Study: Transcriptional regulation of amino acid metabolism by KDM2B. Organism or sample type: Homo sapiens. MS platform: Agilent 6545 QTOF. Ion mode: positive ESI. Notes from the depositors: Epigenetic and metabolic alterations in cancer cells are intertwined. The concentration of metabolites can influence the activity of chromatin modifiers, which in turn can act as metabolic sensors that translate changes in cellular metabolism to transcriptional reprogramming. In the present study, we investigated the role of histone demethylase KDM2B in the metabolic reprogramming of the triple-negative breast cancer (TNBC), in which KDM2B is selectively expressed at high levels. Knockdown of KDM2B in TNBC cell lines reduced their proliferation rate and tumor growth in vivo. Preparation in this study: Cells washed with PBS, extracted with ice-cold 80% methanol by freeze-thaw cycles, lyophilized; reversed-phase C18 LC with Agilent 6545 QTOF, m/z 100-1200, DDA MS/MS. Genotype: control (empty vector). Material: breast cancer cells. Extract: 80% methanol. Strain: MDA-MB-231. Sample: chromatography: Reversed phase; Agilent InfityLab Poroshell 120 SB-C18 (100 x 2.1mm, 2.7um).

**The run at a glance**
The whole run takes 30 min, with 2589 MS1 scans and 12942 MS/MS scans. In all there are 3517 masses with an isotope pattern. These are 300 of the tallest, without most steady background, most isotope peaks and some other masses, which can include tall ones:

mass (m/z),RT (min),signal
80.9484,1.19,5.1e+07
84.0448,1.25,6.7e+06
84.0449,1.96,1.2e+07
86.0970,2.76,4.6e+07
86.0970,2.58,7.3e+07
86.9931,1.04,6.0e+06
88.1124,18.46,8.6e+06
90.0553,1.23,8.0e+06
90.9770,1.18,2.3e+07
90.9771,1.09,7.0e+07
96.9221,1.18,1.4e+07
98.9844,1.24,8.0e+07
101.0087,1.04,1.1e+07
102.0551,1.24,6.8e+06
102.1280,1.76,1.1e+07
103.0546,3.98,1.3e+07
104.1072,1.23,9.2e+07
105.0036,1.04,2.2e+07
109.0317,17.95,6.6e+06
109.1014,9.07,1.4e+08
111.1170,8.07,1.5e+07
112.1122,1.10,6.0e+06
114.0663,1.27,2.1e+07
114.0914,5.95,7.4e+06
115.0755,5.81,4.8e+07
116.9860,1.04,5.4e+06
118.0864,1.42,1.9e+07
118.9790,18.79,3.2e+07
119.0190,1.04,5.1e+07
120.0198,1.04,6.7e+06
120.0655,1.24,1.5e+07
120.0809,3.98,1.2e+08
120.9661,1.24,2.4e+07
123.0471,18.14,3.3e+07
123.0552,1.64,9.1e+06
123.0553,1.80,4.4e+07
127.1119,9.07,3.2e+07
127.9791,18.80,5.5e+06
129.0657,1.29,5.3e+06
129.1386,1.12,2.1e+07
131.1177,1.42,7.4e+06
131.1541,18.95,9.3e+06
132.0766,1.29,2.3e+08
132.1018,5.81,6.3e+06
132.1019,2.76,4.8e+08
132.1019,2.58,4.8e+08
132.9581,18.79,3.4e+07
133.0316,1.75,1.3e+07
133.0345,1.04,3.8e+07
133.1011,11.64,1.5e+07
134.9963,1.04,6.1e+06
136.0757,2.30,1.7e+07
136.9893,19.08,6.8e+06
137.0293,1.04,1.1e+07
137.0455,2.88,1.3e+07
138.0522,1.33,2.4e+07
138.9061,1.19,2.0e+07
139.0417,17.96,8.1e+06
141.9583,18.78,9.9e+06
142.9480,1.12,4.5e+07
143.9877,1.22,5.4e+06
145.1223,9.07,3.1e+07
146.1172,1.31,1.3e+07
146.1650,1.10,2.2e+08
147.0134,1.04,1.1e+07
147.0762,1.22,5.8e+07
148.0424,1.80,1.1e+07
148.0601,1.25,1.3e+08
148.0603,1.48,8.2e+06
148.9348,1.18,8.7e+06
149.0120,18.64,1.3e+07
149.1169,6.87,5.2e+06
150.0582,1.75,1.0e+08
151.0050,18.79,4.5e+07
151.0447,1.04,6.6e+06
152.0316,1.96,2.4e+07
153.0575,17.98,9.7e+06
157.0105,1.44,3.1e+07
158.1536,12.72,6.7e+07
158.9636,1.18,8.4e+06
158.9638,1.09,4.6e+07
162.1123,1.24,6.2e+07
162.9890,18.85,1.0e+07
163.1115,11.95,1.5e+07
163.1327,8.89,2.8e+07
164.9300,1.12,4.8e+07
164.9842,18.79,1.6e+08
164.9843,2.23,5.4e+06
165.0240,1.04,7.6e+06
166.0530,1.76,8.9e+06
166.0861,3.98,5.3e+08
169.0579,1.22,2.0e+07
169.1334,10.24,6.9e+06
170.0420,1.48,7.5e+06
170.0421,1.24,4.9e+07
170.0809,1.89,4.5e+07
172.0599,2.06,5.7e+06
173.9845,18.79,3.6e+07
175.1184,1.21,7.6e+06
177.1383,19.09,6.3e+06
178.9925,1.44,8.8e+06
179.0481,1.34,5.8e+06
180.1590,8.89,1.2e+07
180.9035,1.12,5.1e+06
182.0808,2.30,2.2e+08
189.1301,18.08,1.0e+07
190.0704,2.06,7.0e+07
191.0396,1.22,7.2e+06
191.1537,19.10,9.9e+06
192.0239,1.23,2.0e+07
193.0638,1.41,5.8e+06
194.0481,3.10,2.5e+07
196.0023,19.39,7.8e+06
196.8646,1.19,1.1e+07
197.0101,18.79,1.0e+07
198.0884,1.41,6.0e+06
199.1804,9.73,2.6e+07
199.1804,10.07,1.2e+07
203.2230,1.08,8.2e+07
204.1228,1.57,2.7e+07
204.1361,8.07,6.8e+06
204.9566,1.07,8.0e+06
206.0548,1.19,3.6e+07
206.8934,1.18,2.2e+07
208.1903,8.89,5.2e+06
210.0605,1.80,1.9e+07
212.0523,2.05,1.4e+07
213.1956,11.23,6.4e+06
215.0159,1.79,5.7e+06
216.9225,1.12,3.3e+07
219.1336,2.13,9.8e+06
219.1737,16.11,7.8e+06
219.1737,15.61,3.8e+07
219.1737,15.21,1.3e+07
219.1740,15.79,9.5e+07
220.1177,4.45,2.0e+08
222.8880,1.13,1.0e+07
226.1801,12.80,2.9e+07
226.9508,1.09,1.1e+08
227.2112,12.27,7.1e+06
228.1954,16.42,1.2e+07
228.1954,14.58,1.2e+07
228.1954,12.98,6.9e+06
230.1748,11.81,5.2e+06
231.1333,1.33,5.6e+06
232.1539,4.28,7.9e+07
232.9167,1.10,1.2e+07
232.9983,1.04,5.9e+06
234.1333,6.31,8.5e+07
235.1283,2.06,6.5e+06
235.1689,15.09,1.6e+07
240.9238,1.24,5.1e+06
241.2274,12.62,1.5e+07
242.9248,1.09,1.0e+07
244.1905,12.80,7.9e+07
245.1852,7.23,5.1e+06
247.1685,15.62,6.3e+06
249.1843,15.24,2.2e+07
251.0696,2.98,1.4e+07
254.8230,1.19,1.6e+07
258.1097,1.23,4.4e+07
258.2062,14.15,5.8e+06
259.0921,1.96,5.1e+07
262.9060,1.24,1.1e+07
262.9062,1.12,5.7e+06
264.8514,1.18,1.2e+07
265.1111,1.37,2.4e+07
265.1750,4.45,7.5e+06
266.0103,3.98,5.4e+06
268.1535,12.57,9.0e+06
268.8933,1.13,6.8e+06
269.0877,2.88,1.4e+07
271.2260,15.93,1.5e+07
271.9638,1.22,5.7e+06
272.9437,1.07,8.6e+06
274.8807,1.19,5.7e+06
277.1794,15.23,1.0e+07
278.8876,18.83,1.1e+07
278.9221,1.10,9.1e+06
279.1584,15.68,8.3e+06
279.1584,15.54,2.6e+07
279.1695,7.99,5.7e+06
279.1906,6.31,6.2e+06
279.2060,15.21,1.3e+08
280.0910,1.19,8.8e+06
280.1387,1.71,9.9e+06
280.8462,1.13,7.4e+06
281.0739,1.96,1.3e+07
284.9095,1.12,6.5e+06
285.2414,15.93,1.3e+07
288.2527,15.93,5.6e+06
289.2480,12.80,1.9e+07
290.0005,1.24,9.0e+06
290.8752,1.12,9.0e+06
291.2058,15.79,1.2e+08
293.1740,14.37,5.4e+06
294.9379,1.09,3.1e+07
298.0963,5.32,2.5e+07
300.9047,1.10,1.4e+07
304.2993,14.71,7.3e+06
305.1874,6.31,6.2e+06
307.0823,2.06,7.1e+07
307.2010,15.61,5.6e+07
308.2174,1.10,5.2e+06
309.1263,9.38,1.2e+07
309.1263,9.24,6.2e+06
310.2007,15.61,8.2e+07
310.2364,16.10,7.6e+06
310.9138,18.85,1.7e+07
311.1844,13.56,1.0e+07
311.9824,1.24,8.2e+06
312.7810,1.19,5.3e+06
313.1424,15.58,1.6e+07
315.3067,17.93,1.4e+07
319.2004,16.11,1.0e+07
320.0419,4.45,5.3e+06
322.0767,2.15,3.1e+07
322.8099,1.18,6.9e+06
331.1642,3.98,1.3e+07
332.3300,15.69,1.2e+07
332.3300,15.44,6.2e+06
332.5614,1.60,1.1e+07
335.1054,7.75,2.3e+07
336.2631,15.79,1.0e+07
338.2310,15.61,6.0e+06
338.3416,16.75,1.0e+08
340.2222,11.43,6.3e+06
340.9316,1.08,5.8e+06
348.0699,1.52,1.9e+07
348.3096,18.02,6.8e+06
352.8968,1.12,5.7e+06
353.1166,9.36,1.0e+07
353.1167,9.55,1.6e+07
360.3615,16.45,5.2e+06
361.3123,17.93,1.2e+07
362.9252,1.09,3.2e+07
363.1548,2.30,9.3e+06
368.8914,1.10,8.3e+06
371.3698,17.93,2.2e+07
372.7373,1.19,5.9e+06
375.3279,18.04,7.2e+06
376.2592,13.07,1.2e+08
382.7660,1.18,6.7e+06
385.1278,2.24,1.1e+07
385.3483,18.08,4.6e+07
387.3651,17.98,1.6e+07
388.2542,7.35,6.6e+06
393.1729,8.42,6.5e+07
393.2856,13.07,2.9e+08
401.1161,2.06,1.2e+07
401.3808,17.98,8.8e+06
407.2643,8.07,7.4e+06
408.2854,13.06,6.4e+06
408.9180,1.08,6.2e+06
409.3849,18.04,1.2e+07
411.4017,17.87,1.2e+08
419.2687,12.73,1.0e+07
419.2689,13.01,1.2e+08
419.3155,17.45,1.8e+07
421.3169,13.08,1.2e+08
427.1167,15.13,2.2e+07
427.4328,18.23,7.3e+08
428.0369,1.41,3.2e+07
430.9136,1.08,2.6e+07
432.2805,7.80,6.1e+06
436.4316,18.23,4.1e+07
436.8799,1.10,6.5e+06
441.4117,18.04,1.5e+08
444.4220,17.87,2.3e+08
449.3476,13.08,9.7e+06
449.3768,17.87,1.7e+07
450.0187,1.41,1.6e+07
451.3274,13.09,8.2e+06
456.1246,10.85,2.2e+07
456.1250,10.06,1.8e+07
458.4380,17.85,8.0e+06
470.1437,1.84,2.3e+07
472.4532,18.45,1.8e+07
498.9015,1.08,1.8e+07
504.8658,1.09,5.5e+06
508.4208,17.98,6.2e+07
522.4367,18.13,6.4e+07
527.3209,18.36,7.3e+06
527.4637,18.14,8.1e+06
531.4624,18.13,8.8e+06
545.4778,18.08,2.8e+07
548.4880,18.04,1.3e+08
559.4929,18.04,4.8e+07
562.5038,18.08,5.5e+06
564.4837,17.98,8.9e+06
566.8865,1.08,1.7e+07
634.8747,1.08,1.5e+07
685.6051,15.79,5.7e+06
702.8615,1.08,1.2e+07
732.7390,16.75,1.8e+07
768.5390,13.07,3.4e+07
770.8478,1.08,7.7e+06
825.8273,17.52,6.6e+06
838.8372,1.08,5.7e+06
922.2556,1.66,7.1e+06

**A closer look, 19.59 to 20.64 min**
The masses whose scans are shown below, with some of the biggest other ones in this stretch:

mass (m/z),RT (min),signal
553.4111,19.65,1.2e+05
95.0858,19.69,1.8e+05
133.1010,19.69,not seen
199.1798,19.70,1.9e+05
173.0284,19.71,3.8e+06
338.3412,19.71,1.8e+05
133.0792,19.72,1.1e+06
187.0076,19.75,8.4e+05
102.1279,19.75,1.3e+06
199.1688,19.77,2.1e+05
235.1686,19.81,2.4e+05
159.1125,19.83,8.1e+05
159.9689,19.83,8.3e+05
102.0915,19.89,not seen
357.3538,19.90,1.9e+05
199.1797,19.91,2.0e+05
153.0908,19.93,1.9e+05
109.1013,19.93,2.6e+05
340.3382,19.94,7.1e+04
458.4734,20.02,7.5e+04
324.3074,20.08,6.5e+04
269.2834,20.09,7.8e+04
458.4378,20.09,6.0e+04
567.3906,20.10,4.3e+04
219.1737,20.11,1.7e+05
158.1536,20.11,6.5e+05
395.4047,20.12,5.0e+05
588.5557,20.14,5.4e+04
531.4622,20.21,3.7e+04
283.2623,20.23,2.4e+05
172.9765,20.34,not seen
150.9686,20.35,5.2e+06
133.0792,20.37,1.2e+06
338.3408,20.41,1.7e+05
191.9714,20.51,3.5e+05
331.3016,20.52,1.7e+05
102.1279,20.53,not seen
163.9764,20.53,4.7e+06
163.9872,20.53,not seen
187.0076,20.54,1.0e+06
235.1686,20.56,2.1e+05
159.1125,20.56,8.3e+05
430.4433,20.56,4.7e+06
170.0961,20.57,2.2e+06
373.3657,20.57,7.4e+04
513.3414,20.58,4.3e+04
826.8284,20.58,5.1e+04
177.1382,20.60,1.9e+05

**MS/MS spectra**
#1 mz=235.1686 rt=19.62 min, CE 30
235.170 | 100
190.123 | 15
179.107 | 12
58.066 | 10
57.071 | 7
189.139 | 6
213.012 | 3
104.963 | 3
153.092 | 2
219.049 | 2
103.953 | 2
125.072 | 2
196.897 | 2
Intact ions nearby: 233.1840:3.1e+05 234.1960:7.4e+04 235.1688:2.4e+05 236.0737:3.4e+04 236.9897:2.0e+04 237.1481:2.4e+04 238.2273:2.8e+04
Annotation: Tentative composition C15H23O2+.

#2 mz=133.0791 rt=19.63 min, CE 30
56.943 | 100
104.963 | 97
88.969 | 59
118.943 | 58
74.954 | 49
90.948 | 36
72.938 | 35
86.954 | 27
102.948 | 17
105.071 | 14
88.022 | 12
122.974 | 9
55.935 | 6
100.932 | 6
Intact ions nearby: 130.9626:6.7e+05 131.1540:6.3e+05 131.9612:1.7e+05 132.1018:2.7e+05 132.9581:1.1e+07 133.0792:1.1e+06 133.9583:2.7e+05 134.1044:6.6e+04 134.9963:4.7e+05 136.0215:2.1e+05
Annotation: Likely inorganic or metal-containing ion. The spectrum may be mixed.

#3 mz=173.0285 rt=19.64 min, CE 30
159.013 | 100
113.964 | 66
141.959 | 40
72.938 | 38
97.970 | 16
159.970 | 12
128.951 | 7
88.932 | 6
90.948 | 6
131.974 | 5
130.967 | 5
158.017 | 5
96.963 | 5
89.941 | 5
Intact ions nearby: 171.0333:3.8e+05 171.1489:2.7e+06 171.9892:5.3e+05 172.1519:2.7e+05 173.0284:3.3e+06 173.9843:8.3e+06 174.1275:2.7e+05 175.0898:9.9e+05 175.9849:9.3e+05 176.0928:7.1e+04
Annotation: Likely inorganic or metal-containing ion.

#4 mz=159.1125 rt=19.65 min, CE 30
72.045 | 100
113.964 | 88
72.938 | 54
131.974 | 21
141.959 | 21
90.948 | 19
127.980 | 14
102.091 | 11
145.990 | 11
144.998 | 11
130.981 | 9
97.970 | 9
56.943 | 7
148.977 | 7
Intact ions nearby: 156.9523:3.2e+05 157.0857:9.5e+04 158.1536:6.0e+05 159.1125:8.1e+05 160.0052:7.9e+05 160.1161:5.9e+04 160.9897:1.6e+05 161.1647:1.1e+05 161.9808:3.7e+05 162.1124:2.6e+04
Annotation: Likely formula C7H14N2O2 ([M+H]+, ion C7H15N2O2+). Much of the strong signal is not assigned to this ion.

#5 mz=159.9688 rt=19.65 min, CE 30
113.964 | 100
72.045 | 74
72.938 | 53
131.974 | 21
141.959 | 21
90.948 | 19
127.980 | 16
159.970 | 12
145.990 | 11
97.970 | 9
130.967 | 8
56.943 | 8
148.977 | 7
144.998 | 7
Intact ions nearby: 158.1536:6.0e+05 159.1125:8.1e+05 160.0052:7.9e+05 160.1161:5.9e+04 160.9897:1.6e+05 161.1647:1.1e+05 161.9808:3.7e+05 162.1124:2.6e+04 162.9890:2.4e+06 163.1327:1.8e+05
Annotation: Likely inorganic or metal-containing ion.

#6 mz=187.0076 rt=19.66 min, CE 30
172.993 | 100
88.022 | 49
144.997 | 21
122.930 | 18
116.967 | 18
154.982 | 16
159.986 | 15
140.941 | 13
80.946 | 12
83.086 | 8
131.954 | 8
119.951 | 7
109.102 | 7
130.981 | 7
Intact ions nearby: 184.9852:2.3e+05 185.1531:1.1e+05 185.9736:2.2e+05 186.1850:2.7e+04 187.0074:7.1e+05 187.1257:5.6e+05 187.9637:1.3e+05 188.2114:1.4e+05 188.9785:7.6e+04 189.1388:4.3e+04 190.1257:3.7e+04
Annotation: Precursor loses CH4O to 154.982, C2H2O to 144.997.

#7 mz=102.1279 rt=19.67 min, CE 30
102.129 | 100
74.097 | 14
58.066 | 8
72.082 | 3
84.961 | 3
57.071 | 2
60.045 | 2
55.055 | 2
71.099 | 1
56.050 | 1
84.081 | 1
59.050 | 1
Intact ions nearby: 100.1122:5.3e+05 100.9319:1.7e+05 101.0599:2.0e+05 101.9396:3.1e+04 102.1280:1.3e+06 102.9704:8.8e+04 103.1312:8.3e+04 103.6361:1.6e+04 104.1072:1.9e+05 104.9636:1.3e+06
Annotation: Tentative composition C6H16N+. Likely class: Organonitrogen compounds.
Peaks: 102.129 = C6H16N+ precursor | 74.097 = C4H12N+ | 72.082 = C4H10N+ | 58.066 = C3H8N+ | 57.071 = C4H9+ | 55.055 = C4H7+
Candidates for C6H15N [M+H]+, with the chance of each: Triethylamine, CCN(CC)CC: 39% | not listed: 61%

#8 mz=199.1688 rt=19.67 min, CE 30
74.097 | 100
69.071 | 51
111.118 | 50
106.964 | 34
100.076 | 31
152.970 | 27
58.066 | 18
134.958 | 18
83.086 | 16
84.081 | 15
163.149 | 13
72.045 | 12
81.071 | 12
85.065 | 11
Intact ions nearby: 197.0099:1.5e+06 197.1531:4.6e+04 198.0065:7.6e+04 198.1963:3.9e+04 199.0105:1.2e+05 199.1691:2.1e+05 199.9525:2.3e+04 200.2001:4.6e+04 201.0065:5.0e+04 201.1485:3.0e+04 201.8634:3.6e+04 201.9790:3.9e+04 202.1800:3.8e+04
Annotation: Precursor loses 2 H2O to 163.149. Fragments with one fitting formula: 111.118 C8H15+, 85.065 C5H9O+, 83.086 C6H11+.

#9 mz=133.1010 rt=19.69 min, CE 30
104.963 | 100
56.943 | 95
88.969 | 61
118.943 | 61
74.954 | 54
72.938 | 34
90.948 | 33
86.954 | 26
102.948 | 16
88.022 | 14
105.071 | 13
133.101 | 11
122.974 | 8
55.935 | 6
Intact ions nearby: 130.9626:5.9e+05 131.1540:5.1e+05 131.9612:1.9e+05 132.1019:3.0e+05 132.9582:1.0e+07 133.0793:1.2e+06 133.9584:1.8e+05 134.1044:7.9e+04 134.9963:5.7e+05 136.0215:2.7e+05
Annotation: Likely inorganic or metal-containing ion.

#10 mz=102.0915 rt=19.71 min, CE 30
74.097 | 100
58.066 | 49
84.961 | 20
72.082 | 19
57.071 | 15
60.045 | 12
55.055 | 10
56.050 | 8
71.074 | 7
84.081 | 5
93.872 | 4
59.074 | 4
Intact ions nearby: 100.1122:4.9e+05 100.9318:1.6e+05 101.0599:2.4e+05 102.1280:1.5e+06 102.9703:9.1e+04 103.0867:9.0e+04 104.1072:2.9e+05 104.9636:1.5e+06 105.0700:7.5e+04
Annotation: Tentative composition C5H12NO+.
Peaks: 84.081 = C5H10N+ | 74.097 = C4H12N+ | 72.082 = C4H10N+ | 60.045 = C2H6NO+ | 58.066 = C3H8N+ | 57.071 = C4H9+ | 56.050 = C3H6N+ | 55.055 = C4H7+

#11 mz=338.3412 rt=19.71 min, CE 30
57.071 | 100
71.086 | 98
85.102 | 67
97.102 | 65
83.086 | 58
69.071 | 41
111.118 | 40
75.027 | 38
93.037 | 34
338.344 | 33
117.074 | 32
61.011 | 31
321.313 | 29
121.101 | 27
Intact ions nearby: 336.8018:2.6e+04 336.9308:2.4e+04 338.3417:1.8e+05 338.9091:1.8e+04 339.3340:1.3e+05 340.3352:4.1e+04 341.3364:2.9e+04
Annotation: A weak lead: FA 22:1 amide, C22H43NO, [M+H]+.
Peaks: 338.344 = C22H44NO+ precursor | 121.101 = C9H13+ | 111.118 = C8H15+ | 97.102 = C7H13+ | 85.102 = C6H13+ | 83.086 = C6H11+ | 71.086 = C5H11+ | 69.071 = C5H9+ | 57.071 = C4H9+

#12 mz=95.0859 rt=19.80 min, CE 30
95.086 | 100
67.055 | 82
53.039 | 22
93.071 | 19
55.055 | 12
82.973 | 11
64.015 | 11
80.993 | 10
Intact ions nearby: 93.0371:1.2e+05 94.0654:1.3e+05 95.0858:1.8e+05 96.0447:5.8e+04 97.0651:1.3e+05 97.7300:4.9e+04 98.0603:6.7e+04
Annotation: Precursor loses C2H4 to 67.055, C3H6 to 53.039.

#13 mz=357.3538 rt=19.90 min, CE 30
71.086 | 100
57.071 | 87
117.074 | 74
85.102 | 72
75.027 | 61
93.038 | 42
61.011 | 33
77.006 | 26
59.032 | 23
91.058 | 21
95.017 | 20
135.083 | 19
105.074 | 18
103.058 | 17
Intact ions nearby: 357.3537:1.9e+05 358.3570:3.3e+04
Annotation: Fragments with one fitting formula: 85.102 C6H13+, 71.086 C5H11+.

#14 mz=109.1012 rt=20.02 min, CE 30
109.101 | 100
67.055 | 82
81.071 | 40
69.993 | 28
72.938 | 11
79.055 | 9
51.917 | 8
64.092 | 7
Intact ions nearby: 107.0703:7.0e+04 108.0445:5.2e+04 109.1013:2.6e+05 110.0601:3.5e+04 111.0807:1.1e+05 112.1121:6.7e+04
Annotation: Tentative composition C8H13+.
Peaks: 109.101 = C8H13+ precursor | 81.071 = C6H9+ | 79.055 = C6H7+ | 67.055 = C5H7+

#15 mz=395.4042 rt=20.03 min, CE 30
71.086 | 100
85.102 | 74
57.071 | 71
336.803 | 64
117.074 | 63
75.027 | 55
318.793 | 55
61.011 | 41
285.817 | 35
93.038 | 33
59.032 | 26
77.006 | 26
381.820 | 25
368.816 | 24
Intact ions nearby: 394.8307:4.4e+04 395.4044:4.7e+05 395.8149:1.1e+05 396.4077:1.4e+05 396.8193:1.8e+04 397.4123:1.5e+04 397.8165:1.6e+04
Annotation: Fragments with one fitting formula: 85.102 C6H13+.

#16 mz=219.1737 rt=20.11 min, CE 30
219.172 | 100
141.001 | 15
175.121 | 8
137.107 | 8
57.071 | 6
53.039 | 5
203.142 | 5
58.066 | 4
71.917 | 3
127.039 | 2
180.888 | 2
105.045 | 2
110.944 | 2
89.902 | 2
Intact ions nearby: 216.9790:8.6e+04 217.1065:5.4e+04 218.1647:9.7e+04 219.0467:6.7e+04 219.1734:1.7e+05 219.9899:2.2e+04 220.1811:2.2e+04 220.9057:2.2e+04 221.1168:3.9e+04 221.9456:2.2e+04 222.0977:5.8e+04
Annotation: Fragments with one fitting formula: 57.071 C4H9+.

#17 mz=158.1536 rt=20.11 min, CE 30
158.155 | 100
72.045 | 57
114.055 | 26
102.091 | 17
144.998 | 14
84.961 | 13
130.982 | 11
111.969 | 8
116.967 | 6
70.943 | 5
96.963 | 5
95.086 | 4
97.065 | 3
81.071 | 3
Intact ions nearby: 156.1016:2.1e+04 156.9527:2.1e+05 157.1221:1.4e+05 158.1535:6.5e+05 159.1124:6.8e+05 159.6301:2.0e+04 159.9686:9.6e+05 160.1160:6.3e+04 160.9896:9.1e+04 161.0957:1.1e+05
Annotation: Likely formula C9H19NO ([M+H]+, ion C9H20NO+).

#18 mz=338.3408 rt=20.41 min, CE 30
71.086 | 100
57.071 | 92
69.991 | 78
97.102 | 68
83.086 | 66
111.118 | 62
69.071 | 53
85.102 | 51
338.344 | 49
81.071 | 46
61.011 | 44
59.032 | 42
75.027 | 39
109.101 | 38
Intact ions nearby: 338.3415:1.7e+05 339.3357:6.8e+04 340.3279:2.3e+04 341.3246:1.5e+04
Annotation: Likely formula C22H43NO ([M+H]+, ion C22H44NO+).
Peaks: 338.344 = C22H44NO+ precursor | 111.118 = C8H15+ | 109.101 = C8H13+ | 97.102 = C7H13+ | 85.102 = C6H13+ | 83.086 = C6H11+ | 81.071 = C6H9+ | 71.086 = C5H11+ | 69.071 = C5H9+ | 57.071 = C4H9+

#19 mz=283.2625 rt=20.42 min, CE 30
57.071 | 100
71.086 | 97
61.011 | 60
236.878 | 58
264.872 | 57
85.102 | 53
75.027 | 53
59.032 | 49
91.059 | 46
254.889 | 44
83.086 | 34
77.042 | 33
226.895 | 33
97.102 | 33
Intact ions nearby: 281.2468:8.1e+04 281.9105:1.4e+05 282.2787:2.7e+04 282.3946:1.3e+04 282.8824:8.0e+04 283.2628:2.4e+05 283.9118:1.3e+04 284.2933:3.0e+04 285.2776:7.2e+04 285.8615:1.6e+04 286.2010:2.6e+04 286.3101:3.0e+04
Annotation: Composition C18H35O2+; not identified further. Much of the strong signal is not assigned to this ion.

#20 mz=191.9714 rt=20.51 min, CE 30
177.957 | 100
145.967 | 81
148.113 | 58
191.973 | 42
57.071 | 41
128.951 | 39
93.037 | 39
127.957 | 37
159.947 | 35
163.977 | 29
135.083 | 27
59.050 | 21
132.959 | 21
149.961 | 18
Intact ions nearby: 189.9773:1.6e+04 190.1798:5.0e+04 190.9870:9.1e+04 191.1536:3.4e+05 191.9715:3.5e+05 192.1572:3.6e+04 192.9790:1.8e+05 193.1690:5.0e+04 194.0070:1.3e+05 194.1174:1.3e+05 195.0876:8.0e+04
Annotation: Likely inorganic or metal-containing ion.

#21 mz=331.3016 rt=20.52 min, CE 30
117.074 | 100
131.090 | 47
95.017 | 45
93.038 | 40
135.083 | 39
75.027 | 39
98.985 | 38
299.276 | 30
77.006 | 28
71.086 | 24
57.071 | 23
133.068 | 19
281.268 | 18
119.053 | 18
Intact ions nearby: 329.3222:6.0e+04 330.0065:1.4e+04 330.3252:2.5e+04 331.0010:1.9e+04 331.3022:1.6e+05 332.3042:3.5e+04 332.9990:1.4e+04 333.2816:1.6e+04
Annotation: Precursor loses CH4O to 299.276. Fragments with one fitting formula: 71.086 C5H11+.

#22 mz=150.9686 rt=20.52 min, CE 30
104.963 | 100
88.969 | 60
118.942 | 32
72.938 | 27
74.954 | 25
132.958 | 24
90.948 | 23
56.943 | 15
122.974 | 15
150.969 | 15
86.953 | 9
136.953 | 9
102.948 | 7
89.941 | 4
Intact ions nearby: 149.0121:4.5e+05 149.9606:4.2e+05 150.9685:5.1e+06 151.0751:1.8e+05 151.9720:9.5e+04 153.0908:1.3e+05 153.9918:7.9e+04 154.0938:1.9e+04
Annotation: Likely inorganic or metal-containing ion.

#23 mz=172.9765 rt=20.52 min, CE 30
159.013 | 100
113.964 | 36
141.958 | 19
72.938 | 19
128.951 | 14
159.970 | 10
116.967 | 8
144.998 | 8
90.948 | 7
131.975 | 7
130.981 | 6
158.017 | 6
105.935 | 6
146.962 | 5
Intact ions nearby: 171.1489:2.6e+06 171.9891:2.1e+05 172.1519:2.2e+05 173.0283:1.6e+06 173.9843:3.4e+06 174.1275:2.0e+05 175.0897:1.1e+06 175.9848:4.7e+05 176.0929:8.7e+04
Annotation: Likely inorganic or metal-containing ion.

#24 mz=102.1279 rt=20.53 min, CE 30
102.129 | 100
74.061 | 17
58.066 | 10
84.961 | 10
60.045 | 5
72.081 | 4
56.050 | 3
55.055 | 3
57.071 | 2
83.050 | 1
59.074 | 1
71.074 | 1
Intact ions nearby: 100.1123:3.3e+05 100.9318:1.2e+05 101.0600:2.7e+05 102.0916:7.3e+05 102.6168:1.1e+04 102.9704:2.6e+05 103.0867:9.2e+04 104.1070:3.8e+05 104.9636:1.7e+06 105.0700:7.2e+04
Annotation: Composition C6H16N+; not identified further. This scan alone may not settle the call.

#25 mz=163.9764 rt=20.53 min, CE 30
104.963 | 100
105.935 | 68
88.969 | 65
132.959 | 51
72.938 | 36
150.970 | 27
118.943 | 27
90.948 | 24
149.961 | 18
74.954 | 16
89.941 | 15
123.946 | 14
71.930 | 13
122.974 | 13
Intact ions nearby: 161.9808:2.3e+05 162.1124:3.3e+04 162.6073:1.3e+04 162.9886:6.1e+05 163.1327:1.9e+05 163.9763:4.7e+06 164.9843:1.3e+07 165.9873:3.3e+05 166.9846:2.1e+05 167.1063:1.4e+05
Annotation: Likely inorganic or metal-containing ion.

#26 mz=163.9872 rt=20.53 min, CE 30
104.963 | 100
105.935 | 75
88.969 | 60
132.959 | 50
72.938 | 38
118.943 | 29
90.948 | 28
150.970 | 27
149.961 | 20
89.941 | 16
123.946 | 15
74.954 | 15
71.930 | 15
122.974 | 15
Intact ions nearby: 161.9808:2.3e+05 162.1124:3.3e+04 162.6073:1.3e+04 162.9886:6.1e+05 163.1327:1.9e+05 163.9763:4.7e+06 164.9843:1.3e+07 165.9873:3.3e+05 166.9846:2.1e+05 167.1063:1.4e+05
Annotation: Likely inorganic or metal-containing ion.

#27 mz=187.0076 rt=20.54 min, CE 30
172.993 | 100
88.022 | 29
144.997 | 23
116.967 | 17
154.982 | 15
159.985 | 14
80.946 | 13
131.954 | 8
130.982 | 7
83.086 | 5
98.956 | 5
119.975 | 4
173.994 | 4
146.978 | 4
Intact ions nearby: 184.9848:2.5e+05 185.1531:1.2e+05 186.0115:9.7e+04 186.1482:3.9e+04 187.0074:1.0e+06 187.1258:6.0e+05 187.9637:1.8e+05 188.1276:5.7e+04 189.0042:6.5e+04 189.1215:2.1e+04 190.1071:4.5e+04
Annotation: Precursor loses CH4O to 154.982, C2H2O to 144.997.

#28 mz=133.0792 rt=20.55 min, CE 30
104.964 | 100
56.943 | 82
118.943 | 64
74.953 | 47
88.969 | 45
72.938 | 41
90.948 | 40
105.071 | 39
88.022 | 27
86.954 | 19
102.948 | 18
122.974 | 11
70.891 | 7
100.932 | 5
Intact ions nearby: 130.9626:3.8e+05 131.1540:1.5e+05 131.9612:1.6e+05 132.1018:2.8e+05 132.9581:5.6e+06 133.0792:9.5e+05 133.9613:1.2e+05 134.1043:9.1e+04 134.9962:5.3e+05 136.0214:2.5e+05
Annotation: Tentative composition C5H13N2S+. Much of the strong signal is not assigned to this ion. The spectrum may be mixed.

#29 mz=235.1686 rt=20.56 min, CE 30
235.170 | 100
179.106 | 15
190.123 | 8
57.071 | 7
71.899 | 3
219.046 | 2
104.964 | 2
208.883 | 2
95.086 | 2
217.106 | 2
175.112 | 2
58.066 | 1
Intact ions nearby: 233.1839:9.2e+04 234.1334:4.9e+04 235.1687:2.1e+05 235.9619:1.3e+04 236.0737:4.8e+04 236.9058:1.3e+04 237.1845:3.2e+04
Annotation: Tentative composition C15H23O2+.

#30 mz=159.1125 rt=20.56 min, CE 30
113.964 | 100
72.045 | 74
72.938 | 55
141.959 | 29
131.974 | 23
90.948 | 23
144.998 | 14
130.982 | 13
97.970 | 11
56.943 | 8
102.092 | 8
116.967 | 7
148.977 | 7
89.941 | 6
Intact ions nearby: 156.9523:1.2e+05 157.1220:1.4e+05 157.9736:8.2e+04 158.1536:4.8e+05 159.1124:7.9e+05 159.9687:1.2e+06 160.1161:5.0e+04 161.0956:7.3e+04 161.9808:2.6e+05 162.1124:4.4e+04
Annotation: Likely formula C7H14N2O2 ([M+H]+, ion C7H15N2O2+). Much of the strong signal is not assigned to this ion.

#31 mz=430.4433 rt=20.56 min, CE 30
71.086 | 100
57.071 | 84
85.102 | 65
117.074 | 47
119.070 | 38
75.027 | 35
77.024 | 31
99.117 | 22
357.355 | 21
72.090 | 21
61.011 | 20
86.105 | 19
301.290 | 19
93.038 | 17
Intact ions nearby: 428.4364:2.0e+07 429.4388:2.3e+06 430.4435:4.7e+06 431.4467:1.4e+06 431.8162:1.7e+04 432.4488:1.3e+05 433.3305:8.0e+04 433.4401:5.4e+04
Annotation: Fragments with one fitting formula: 119.070 C5H11O3+, 99.117 C7H15+, 85.102 C6H13+, 77.024 C2H5O3+, 71.086 C5H11+.

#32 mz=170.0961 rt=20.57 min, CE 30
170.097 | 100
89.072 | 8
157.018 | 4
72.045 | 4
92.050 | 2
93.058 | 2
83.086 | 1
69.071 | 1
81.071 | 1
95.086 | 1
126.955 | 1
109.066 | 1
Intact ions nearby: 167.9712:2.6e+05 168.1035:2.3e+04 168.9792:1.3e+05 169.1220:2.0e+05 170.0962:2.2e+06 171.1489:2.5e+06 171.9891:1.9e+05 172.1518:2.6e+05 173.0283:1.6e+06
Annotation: Composition C12H12N+; not identified further.

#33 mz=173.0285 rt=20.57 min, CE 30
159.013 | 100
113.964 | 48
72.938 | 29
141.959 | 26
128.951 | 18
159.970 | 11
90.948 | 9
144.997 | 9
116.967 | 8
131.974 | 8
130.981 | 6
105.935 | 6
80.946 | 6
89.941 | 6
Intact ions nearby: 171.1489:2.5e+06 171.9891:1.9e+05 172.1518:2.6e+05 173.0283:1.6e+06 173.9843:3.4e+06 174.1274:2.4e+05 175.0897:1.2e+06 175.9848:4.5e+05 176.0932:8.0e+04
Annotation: Likely inorganic or metal-containing ion.

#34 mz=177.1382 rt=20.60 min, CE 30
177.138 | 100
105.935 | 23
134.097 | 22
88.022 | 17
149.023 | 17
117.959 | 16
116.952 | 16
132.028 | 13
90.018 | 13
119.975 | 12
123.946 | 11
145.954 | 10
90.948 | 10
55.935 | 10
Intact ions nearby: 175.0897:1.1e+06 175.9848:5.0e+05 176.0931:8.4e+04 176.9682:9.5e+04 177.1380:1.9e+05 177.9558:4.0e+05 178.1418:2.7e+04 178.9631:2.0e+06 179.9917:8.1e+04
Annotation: Tentative composition C11H17N2+. Much of the strong signal is not assigned to this ion.

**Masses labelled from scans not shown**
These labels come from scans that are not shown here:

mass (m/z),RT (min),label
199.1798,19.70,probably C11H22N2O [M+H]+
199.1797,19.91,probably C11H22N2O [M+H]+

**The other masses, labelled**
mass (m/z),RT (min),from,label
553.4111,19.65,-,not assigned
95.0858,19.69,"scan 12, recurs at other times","not assigned (perhaps background, or a peak's tail)"
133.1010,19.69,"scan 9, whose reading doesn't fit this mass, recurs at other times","not assigned (perhaps background, or a peak's tail)"
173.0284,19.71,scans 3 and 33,probably an inorganic or metal-containing ion
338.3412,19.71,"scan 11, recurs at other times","tentatively FA 22:1 amide, C22H43NO [M+H]+, usually a lab contaminant (perhaps background, or a peak's tail)"
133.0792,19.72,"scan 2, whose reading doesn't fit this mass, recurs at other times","not assigned (perhaps background, or a peak's tail)"
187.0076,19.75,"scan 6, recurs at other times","not assigned (perhaps background, or a peak's tail)"
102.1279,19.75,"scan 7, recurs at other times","tentatively C6H16N+ (perhaps background, or a peak's tail)"
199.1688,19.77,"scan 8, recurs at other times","not assigned (perhaps background, or a peak's tail)"
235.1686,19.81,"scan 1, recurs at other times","tentatively C15H23O2+ (perhaps background, or a peak's tail)"
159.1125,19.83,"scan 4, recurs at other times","probably C7H14N2O2 [M+H]+ (the spectrum may be mixed) (perhaps background, or a peak's tail)"
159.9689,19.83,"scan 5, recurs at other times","probably an inorganic or metal-containing ion (perhaps background, or a peak's tail)"
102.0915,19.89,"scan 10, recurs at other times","tentatively C5H12NO+ (not in the survey scan, so doubtful) (perhaps background, or a peak's tail)"
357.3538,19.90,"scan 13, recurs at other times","not assigned (perhaps background, or a peak's tail)"
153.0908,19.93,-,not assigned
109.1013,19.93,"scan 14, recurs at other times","tentatively C8H13+ (perhaps background, or a peak's tail)"
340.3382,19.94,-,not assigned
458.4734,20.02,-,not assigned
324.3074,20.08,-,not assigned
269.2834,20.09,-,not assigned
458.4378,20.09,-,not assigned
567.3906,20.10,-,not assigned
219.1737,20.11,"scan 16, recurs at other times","not assigned (perhaps background, or a peak's tail)"
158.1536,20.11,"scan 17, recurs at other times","probably C9H19NO [M+H]+ (perhaps background, or a peak's tail)"
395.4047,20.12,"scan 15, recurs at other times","not assigned (perhaps background, or a peak's tail)"
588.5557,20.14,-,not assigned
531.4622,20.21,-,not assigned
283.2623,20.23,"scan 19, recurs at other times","probably C18H35O2+ (the spectrum may be mixed) (perhaps background, or a peak's tail)"
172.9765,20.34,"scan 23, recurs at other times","probably an inorganic or metal-containing ion (not in the survey scan, so doubtful) (perhaps background, or a peak's tail)"
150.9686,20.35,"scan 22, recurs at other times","probably an inorganic or metal-containing ion (perhaps background, or a peak's tail)"
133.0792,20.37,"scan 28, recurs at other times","tentatively C5H13N2S+ (the spectrum may be mixed) (perhaps background, or a peak's tail)"
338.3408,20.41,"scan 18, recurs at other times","probably C22H43NO [M+H]+ (perhaps background, or a peak's tail)"
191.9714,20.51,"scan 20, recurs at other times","probably an inorganic or metal-containing ion (perhaps background, or a peak's tail)"
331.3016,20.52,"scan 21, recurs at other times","not assigned (perhaps background, or a peak's tail)"
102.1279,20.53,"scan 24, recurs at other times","probably C6H16N+ (not in the survey scan, so doubtful) (perhaps background, or a peak's tail)"
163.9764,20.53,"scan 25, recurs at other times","probably an inorganic or metal-containing ion (perhaps background, or a peak's tail)"
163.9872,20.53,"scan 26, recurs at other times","probably an inorganic or metal-containing ion (not in the survey scan, so doubtful) (perhaps background, or a peak's tail)"
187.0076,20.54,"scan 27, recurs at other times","not assigned (perhaps background, or a peak's tail)"
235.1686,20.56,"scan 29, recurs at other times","tentatively C15H23O2+ (perhaps background, or a peak's tail)"
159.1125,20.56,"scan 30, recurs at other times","probably C7H14N2O2 [M+H]+ (the spectrum may be mixed) (perhaps background, or a peak's tail)"
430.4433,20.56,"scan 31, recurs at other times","not assigned (perhaps background, or a peak's tail)"
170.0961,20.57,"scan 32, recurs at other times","probably C12H12N+ (perhaps background, or a peak's tail)"
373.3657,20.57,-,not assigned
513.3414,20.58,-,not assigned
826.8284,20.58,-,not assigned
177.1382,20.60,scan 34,tentatively C11H17N2+ (the spectrum may be mixed)